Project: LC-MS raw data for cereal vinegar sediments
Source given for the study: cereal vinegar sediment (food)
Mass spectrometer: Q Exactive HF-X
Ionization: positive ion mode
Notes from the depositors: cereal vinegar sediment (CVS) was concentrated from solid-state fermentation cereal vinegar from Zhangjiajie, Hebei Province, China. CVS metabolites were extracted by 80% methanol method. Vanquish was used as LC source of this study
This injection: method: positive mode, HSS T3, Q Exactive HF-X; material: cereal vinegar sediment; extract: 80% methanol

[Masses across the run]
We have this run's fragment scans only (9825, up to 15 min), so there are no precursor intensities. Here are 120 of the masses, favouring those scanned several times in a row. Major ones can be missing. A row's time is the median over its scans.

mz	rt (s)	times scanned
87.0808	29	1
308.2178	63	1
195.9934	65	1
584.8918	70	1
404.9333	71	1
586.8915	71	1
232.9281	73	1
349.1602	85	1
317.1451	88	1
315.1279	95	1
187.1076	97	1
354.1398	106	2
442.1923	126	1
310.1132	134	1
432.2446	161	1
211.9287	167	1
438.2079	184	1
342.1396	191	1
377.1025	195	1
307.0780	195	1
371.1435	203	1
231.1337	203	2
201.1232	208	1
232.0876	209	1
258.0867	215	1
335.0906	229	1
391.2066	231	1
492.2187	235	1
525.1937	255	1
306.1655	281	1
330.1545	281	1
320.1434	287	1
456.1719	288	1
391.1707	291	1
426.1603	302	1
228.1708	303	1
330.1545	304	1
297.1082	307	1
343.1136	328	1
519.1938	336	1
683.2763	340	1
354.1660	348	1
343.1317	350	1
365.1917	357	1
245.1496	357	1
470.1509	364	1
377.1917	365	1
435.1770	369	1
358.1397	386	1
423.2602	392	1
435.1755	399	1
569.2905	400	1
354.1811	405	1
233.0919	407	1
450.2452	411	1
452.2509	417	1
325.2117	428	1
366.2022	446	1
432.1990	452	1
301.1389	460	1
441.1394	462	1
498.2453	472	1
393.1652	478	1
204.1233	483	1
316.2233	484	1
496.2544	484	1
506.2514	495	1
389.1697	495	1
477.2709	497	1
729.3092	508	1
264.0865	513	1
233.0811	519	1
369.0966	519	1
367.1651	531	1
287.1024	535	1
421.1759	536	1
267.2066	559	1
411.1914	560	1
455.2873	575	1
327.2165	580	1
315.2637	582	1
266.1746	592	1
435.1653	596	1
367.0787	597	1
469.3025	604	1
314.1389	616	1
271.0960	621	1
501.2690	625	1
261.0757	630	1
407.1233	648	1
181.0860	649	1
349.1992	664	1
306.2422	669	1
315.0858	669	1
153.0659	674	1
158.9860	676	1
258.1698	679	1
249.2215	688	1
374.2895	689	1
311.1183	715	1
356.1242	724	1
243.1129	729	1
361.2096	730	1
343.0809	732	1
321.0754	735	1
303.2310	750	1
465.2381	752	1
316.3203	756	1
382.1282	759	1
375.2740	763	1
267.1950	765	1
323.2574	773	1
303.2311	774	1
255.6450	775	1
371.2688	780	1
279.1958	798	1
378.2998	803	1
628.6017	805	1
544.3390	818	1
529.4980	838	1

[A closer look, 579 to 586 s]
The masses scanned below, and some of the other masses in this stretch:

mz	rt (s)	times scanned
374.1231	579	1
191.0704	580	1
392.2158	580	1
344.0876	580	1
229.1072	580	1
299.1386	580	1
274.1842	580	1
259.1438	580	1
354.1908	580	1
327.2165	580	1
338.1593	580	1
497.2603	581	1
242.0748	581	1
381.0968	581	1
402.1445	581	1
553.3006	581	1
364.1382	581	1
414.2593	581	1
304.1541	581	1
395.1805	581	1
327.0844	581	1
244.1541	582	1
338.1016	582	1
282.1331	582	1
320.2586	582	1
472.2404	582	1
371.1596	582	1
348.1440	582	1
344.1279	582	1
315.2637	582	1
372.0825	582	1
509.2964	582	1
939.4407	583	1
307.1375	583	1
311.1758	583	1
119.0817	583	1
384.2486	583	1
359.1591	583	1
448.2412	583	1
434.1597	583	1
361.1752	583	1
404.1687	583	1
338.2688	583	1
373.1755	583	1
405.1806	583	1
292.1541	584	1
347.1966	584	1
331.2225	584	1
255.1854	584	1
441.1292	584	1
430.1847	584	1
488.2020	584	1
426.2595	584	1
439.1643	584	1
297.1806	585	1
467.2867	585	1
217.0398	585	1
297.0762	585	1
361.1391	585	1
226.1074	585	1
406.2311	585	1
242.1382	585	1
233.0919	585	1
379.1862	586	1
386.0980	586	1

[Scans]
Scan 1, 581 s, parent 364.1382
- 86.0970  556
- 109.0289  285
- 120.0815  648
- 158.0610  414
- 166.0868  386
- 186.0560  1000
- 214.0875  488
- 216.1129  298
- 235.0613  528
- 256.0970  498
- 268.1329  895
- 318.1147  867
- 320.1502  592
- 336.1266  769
C18H22NO7+; most likely C18H21NO7 as [M+H]+. No structure assigned. This scan alone may not settle the call. (p = 0.71).
Peak formulas, by exact mass:
  86.0970 C5H12N+
  109.0289 C6H5O2+
  120.0815 C8H10N+
  158.0610 C10H8NO+
  166.0868 C9H12NO2+
  186.0560 C11H8NO2+
  214.0875 C13H12NO2+
  235.0613 C12H11O5+
  256.0970 C15H14NO3+
  320.1502 C17H22NO5+

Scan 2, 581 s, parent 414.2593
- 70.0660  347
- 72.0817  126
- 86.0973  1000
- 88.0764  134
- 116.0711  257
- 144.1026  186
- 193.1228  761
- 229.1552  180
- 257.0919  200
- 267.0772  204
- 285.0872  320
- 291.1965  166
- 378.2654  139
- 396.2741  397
By mass alone: 144.1026 C7H14NO2+, 116.0711 C5H10NO2+, 88.0764 C4H10NO+, 86.0973 C5H12N+, 72.0817 C4H10N+, 70.0660 C4H8N+. Commonly read as 86.0973 (leucine or isoleucine immonium), 70.0660 (proline immonium), though other structures fit.

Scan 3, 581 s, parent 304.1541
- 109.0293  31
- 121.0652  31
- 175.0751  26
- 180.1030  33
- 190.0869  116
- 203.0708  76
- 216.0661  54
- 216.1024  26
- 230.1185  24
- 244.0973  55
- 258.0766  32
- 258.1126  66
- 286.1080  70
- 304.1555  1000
Ion formula probably C17H22NO4+. (p = 0.90).
Peak formulas, by exact mass:
  109.0293 C6H5O2+
  121.0652 C8H9O+
  180.1030 C10H14NO2+
  190.0869 C11H12NO2+
  203.0708 C12H11O3+
  216.0661 C12H10NO3+
  216.1024 C13H14NO2+
  230.1185 C14H16NO2+
  244.0973 C14H14NO3+
  258.1126 C15H16NO3+
  304.1555 C17H22NO4+ (precursor)

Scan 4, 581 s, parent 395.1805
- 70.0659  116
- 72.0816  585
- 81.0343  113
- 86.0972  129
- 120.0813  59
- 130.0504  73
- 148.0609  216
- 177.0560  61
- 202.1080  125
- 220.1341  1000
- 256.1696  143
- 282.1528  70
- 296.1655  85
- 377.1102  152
By mass alone: 130.0504 C5H8NO3+, 120.0813 C8H10N+, 86.0972 C5H12N+, 81.0343 C5H5O+, 72.0816 C4H10N+, 70.0659 C4H8N+. Ranked ion formulas (unconfirmed): C19H27N2O7+, score 0.16.

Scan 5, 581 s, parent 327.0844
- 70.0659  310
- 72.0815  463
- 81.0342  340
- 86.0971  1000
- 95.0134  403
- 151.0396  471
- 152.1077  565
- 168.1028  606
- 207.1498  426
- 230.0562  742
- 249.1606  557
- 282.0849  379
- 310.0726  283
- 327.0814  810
By mass alone: 152.1077 C9H14NO+, 95.0134 C5H3O2+, 86.0971 C5H12N+, 81.0342 C5H5O+, 72.0815 C4H10N+, 70.0659 C4H8N+. Commonly read as 86.0971 (leucine or isoleucine immonium), 70.0659 (proline immonium), though other structures fit.

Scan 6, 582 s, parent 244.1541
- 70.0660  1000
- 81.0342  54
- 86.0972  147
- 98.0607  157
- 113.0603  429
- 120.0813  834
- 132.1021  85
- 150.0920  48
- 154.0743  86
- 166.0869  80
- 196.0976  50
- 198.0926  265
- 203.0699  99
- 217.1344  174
The ion is C12H22NO4+. (p = 1.00).
Peak formulas, by exact mass:
  70.0660 C4H8N+
  81.0342 C5H5O+
  86.0972 C5H12N+
  98.0607 C5H8NO+
  113.0603 C6H9O2+
  120.0813 C8H10N+
  132.1021 C6H14NO2+
  150.0920 C9H12NO+
  166.0869 C9H12NO2+
  196.0976 C10H14NO3+

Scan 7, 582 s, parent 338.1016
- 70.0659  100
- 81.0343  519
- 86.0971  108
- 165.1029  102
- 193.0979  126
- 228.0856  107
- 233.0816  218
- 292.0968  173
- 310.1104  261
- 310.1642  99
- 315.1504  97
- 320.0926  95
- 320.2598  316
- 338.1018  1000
Ion formula probably C19H16NO5+.

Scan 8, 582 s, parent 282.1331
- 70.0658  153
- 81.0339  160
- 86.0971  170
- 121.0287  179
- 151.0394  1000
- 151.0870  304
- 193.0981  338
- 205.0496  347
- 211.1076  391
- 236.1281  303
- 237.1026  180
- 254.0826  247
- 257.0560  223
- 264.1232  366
C14H20NO5+; most likely C14H19NO5 as [M+H]+. No structure assigned. (p = 0.94).
Peak formulas, by exact mass:
  70.0658 C4H8N+
  81.0339 C5H5O+
  86.0971 C5H12N+
  121.0287 C7H5O2+
  151.0394 C8H7O3+
  205.0496 C11H9O4+
  264.1232 C14H18NO4+

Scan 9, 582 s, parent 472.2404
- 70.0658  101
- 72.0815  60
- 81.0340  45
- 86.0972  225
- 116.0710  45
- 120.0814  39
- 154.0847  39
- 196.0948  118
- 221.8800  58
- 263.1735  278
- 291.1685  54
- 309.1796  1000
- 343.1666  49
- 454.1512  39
C23H35N3NaO6+; most likely C23H35N3O6 as [M+Na]+. No structure assigned. (p = 0.96).
Peak formulas, by exact mass:
  70.0658 C4H8N+
  72.0815 C4H10N+
  81.0340 C5H5O+
  86.0972 C5H12N+
  116.0710 C5H10NO2+
  196.0948 C8H15NNaO3+
  263.1735 C13H24N2NaO2+
  291.1685 C14H24N2NaO3+
  309.1796 C14H26N2NaO4+
  343.1666 C19H23N2O4+

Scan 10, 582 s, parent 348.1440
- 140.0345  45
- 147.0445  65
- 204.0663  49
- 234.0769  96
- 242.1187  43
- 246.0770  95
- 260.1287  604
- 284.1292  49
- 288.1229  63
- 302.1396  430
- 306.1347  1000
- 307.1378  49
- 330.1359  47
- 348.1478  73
C18H22NO6+; most likely C18H21NO6 as [M+H]+. No structure assigned. (p = 0.99).
Peak formulas, by exact mass:
  140.0345 C6H6NO3+
  147.0445 C9H7O2+
  204.0663 C11H10NO3+
  234.0769 C12H12NO4+
  242.1187 C15H16NO2+
  246.0770 C13H12NO4+
  260.1287 C15H18NO3+
  284.1292 C17H18NO3+
  302.1396 C17H20NO4+
  306.1347 C16H20NO5+
  330.1359 C18H20NO5+
  348.1478 C18H22NO6+ (precursor)

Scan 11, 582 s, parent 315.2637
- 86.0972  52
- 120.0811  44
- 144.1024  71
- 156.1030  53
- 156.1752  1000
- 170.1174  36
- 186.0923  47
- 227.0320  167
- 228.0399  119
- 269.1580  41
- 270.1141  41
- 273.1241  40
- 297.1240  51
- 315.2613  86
C17H35N2O3+; most likely C17H34N2O3 as [M+H]+. No structure assigned. (p = 0.97). Likely class: Carboxylic acids and derivatives.
Peak formulas, by exact mass:
  86.0972 C5H12N+
  120.0811 C8H10N+
  144.1024 C7H14NO2+
  156.1030 C8H14NO2+
  156.1752 C10H22N+

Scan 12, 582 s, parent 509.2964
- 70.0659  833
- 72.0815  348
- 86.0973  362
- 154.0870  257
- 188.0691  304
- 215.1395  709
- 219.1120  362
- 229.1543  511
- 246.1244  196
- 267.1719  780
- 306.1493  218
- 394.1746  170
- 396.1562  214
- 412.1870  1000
By mass alone: 154.0870 C8H12NO2+, 86.0973 C5H12N+, 72.0815 C4H10N+, 70.0659 C4H8N+. Commonly read as 86.0973 (leucine or isoleucine immonium), 70.0659 (proline immonium), though other structures fit.

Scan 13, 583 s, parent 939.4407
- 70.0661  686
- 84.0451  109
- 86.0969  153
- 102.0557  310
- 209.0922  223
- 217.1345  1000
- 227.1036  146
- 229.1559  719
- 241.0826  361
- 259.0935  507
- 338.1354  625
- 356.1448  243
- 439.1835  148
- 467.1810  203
By mass alone: 102.0557 C4H8NO2+, 86.0969 C5H12N+, 84.0451 C4H6NO+, 70.0661 C4H8N+. Commonly read as 86.0969 (leucine or isoleucine immonium), 70.0661 (proline immonium), though other structures fit.

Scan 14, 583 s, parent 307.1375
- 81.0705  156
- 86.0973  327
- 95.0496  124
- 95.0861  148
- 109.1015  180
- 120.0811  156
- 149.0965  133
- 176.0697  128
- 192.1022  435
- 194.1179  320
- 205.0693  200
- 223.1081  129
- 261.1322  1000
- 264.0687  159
Losses from the precursor: CH2O2 to 261.1322. By mass alone: 149.0965 C10H13O+, 120.0811 C8H10N+, 109.1015 C8H13+, 95.0861 C7H11+, 95.0496 C6H7O+, 86.0973 C5H12N+, 81.0705 C6H9+. Commonly read as 120.0811 (phenylalanine immonium), 86.0973 (leucine or isoleucine immonium), though other structures fit.

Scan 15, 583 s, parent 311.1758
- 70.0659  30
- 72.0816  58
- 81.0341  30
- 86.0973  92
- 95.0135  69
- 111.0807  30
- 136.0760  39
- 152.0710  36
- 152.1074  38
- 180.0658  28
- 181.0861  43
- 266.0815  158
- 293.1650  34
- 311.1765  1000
By mass alone: 152.1074 C9H14NO+, 152.0710 C8H10NO2+, 136.0760 C8H10NO+, 111.0807 C7H11O+, 95.0135 C5H3O2+, 86.0973 C5H12N+, 81.0341 C5H5O+, 72.0816 C4H10N+, 70.0659 C4H8N+. Commonly read as 136.0760 (tyrosine immonium), 86.0973 (leucine or isoleucine immonium), 70.0659 (proline immonium), though other structures fit.

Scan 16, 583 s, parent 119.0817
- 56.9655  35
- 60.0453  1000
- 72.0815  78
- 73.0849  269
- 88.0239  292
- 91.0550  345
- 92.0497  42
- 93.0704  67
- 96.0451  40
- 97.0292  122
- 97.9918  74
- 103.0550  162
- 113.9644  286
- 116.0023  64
Ion formula probably C4H11N2O2+. The call may need more than this one scan.

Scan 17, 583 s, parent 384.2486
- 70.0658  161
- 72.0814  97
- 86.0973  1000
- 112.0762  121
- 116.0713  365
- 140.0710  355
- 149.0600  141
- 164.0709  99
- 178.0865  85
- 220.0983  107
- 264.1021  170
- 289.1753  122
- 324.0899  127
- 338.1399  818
C19H34N3O5+; most likely C19H33N3O5 as [M+H]+. No structure assigned. Another ion of the same compound would help confirm this. (p = 0.92).
Peak formulas, by exact mass:
  70.0658 C4H8N+
  72.0814 C4H10N+
  86.0973 C5H12N+
  112.0762 C6H10NO+
  116.0713 C5H10NO2+
  140.0710 C7H10NO2+
  149.0600 C9H9O2+
  164.0709 C9H10NO2+
  178.0865 C10H12NO2+

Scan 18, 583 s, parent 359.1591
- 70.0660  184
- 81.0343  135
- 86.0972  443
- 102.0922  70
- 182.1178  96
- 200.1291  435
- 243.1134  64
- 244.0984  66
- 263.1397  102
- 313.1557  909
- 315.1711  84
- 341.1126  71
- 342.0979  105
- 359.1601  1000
Ion formula probably C19H23N2O5+. (p = 0.84).
Peak formulas, by exact mass:
  70.0660 C4H8N+
  81.0343 C5H5O+
  86.0972 C5H12N+
  102.0922 C5H12NO+
  182.1178 C10H16NO2+
  200.1291 C10H18NO3+
  243.1134 C14H15N2O2+
  244.0984 C14H14NO3+
  263.1397 C14H19N2O3+
  313.1557 C18H21N2O3+
  315.1711 C18H23N2O3+
  359.1601 C19H23N2O5+ (precursor)

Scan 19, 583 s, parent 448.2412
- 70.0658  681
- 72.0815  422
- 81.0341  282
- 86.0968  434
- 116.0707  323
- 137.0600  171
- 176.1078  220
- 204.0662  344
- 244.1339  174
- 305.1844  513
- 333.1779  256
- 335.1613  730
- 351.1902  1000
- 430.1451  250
By mass alone: 116.0707 C5H10NO2+, 86.0968 C5H12N+, 81.0341 C5H5O+, 72.0815 C4H10N+, 70.0658 C4H8N+. Commonly read as 86.0968 (leucine or isoleucine immonium), 70.0658 (proline immonium), though other structures fit.

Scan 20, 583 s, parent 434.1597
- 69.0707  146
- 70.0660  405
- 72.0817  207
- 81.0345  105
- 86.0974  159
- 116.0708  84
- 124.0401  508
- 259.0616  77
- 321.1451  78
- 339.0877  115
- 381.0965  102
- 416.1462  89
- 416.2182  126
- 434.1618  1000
Ranked ion formulas (unconfirmed): C25H24NO6+, score 0.87; C17H28N3O8S+, score 0.09. Under C25H24NO6+: assigned product ions: 339.0877 C19H15O6+, 259.0616 C14H11O5+, 124.0401 C6H6NO2+, 116.0708 C5H10NO2+, 86.0974 C5H12N+, 81.0345 C5H5O+, 72.0817 C4H10N+, 70.0660 C4H8N+, 69.0707 C5H9+.

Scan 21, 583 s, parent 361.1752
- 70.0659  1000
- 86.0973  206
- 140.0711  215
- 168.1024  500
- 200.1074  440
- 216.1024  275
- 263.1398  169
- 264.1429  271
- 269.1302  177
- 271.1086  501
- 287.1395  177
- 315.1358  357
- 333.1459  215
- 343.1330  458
Ion formula probably C19H25N2O5+. (p = 0.81).
Peak formulas, by exact mass:
  70.0659 C4H8N+
  86.0973 C5H12N+
  140.0711 C7H10NO2+
  168.1024 C9H14NO2+
  200.1074 C13H14NO+
  216.1024 C13H14NO2+
  263.1398 C14H19N2O3+
  269.1302 C16H17N2O2+
  271.1086 C15H15N2O3+
  287.1395 C16H19N2O3+
  315.1358 C17H19N2O4+
  333.1459 C17H21N2O5+

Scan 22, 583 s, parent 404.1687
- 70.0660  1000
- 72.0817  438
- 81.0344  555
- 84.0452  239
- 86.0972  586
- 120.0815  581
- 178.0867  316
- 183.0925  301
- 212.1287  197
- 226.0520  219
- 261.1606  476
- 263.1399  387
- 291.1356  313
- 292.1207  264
By mass alone: 120.0815 C8H10N+, 86.0972 C5H12N+, 84.0452 C4H6NO+, 81.0344 C5H5O+, 72.0817 C4H10N+, 70.0660 C4H8N+. Commonly read as 120.0815 (phenylalanine immonium), 86.0972 (leucine or isoleucine immonium), 84.0452 (glutamate or glutamine fragment), though other structures fit.

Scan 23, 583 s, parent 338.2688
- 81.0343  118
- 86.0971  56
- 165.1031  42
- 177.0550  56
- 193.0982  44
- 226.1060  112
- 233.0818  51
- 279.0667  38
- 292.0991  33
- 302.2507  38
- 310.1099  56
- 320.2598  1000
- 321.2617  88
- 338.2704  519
C20H36NO3+; most likely C20H35NO3 as [M+H]+. No structure assigned. (p = 0.93).
Peak formulas, by exact mass:
  81.0343 C5H5O+
  86.0971 C5H12N+
  320.2598 C20H34NO2+
  338.2704 C20H36NO3+ (precursor)

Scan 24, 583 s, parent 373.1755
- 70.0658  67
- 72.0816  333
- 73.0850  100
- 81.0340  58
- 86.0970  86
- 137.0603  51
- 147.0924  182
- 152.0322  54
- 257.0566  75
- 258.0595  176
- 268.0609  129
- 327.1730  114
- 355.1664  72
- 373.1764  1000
Ion formula probably C20H25N2O5+. (p = 0.56).
Peak formulas, by exact mass:
  70.0658 C4H8N+
  72.0816 C4H10N+
  81.0340 C5H5O+
  86.0970 C5H12N+
  137.0603 C8H9O2+
  147.0924 C9H11N2+
  257.0566 C13H9N2O4+
  327.1730 C19H23N2O3+
  355.1664 C20H23N2O4+
  373.1764 C20H25N2O5+ (precursor)

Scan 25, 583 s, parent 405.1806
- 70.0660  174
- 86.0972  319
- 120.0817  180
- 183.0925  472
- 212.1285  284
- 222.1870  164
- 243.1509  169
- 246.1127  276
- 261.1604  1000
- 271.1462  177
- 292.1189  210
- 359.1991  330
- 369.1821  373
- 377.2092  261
By mass alone: 120.0817 C8H10N+, 86.0972 C5H12N+, 70.0660 C4H8N+. Commonly read as 120.0817 (phenylalanine immonium), 86.0972 (leucine or isoleucine immonium), 70.0660 (proline immonium), though other structures fit. Ranked ion formulas (unconfirmed): C24H25N2O4+, score 0.46.

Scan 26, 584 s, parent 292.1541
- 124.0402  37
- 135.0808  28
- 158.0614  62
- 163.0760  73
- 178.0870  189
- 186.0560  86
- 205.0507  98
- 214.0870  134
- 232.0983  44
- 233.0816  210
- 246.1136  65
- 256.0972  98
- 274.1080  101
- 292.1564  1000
C16H22NO4+; most likely C16H22NO4 as [M]+. No structure assigned. (p = 0.76).
Peak formulas, by exact mass:
  124.0402 C6H6NO2+
  135.0808 C9H11O+
  158.0614 C10H8NO+
  163.0760 C10H11O2+
  178.0870 C10H12NO2+
  205.0507 C11H9O4+
  214.0870 C13H12NO2+
  232.0983 C13H14NO3+
  233.0816 C13H13O4+
  246.1136 C14H16NO3+
  292.1564 C16H22NO4+ (precursor)

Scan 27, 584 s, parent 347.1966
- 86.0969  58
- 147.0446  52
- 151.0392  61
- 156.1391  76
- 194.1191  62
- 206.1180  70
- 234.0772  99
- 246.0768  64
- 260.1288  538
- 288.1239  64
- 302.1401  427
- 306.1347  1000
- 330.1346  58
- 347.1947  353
Likely metal adduct ion. (p = 0.51)

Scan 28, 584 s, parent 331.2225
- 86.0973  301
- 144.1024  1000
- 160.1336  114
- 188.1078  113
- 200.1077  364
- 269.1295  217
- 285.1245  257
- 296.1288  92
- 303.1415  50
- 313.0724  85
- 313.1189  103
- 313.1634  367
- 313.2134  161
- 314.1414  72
Losses from the precursor: H2O to 313.2134. By mass alone: 160.1336 C8H18NO2+, 144.1024 C7H14NO2+, 86.0973 C5H12N+. Commonly read as 86.0973 (leucine or isoleucine immonium), though other structures fit.

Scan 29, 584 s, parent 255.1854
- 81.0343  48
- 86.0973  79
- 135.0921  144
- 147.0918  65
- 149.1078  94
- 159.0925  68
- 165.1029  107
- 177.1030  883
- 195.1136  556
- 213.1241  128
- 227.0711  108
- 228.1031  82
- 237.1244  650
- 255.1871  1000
By mass alone: 159.0925 C10H11N2+, 149.1078 C9H13N2+, 147.0918 C9H11N2+, 135.0921 C8H11N2+, 86.0973 C5H12N+.

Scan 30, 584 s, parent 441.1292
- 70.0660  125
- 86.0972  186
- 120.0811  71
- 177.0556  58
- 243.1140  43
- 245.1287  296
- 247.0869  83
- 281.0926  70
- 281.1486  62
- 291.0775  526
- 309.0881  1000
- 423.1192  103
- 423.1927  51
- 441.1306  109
C22H21N2O8+; most likely C22H20N2O8 as [M+H]+. No structure assigned. (p = 0.73).
Peak formulas, by exact mass:
  70.0660 C4H8N+
  86.0972 C5H12N+
  120.0811 C8H10N+
  177.0556 C10H9O3+
  243.1140 C14H15N2O2+
  245.1287 C14H17N2O2+
  247.0869 C16H11N2O+
  281.0926 C16H13N2O3+
  291.0775 C17H11N2O3+
  309.0881 C17H13N2O4+
  423.1192 C22H19N2O7+
  441.1306 C22H21N2O8+ (precursor)

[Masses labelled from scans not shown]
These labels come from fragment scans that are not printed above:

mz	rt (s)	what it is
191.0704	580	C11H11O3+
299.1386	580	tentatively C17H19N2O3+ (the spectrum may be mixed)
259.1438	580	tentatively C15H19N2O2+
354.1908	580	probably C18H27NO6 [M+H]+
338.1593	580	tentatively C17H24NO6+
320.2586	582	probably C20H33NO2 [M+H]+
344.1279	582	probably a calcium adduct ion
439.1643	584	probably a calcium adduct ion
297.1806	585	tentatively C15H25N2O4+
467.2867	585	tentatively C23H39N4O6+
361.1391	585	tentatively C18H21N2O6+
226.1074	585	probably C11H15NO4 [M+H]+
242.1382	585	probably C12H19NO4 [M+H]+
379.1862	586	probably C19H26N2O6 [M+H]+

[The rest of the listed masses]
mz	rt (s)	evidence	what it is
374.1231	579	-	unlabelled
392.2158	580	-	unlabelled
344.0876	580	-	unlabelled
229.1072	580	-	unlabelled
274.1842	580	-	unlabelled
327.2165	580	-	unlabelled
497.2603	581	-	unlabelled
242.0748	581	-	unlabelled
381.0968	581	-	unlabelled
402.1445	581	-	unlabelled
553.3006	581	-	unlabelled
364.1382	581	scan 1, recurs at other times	probably C18H21NO7 [M+H]+ (perhaps background, or a peak's tail)
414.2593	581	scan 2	unlabelled
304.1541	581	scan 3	tentatively C17H22NO4+
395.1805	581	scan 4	unlabelled
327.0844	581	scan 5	unlabelled
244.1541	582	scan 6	C12H22NO4+
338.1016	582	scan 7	tentatively C19H16NO5+
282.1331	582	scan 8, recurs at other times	probably C14H19NO5 [M+H]+ (perhaps background, or a peak's tail)
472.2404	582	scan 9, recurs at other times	probably C23H35N3O6 [M+Na]+ (perhaps background, or a peak's tail)
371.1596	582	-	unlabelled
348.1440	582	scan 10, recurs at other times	probably C18H21NO6 [M+H]+ (perhaps background, or a peak's tail)
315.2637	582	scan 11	probably C17H34N2O3 [M+H]+
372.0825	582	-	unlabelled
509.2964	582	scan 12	unlabelled
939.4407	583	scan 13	unlabelled
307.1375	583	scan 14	unlabelled
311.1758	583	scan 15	unlabelled
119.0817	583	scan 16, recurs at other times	tentatively C4H11N2O2+ (perhaps background, or a peak's tail)
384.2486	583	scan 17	probably C19H33N3O5 [M+H]+
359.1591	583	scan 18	tentatively C19H23N2O5+
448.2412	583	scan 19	unlabelled
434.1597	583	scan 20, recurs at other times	unlabelled (perhaps background, or a peak's tail)
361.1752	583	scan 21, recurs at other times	tentatively C19H25N2O5+ (perhaps background, or a peak's tail)
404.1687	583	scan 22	unlabelled
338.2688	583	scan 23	probably C20H35NO3 [M+H]+
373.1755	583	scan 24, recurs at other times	tentatively C20H25N2O5+ (perhaps background, or a peak's tail)
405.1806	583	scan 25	unlabelled
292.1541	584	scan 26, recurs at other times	probably C16H22NO4 [M]+ (perhaps background, or a peak's tail)
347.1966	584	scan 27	probably a metal adduct ion
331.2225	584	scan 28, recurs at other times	unlabelled (perhaps background, or a peak's tail)
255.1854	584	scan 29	unlabelled
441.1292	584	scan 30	probably C22H20N2O8 [M+H]+
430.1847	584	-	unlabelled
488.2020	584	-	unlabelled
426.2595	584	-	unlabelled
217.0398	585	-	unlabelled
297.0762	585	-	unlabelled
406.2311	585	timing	probably [M+Na]+ of the molecule that gives 384.2486 (C19H33N3O5)
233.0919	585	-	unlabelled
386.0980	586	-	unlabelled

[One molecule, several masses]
- At 583 s, 2 masses probably come from one molecule, C19H33N3O5: 384.2486 [M+H]+ and 406.2311 [M+Na]+.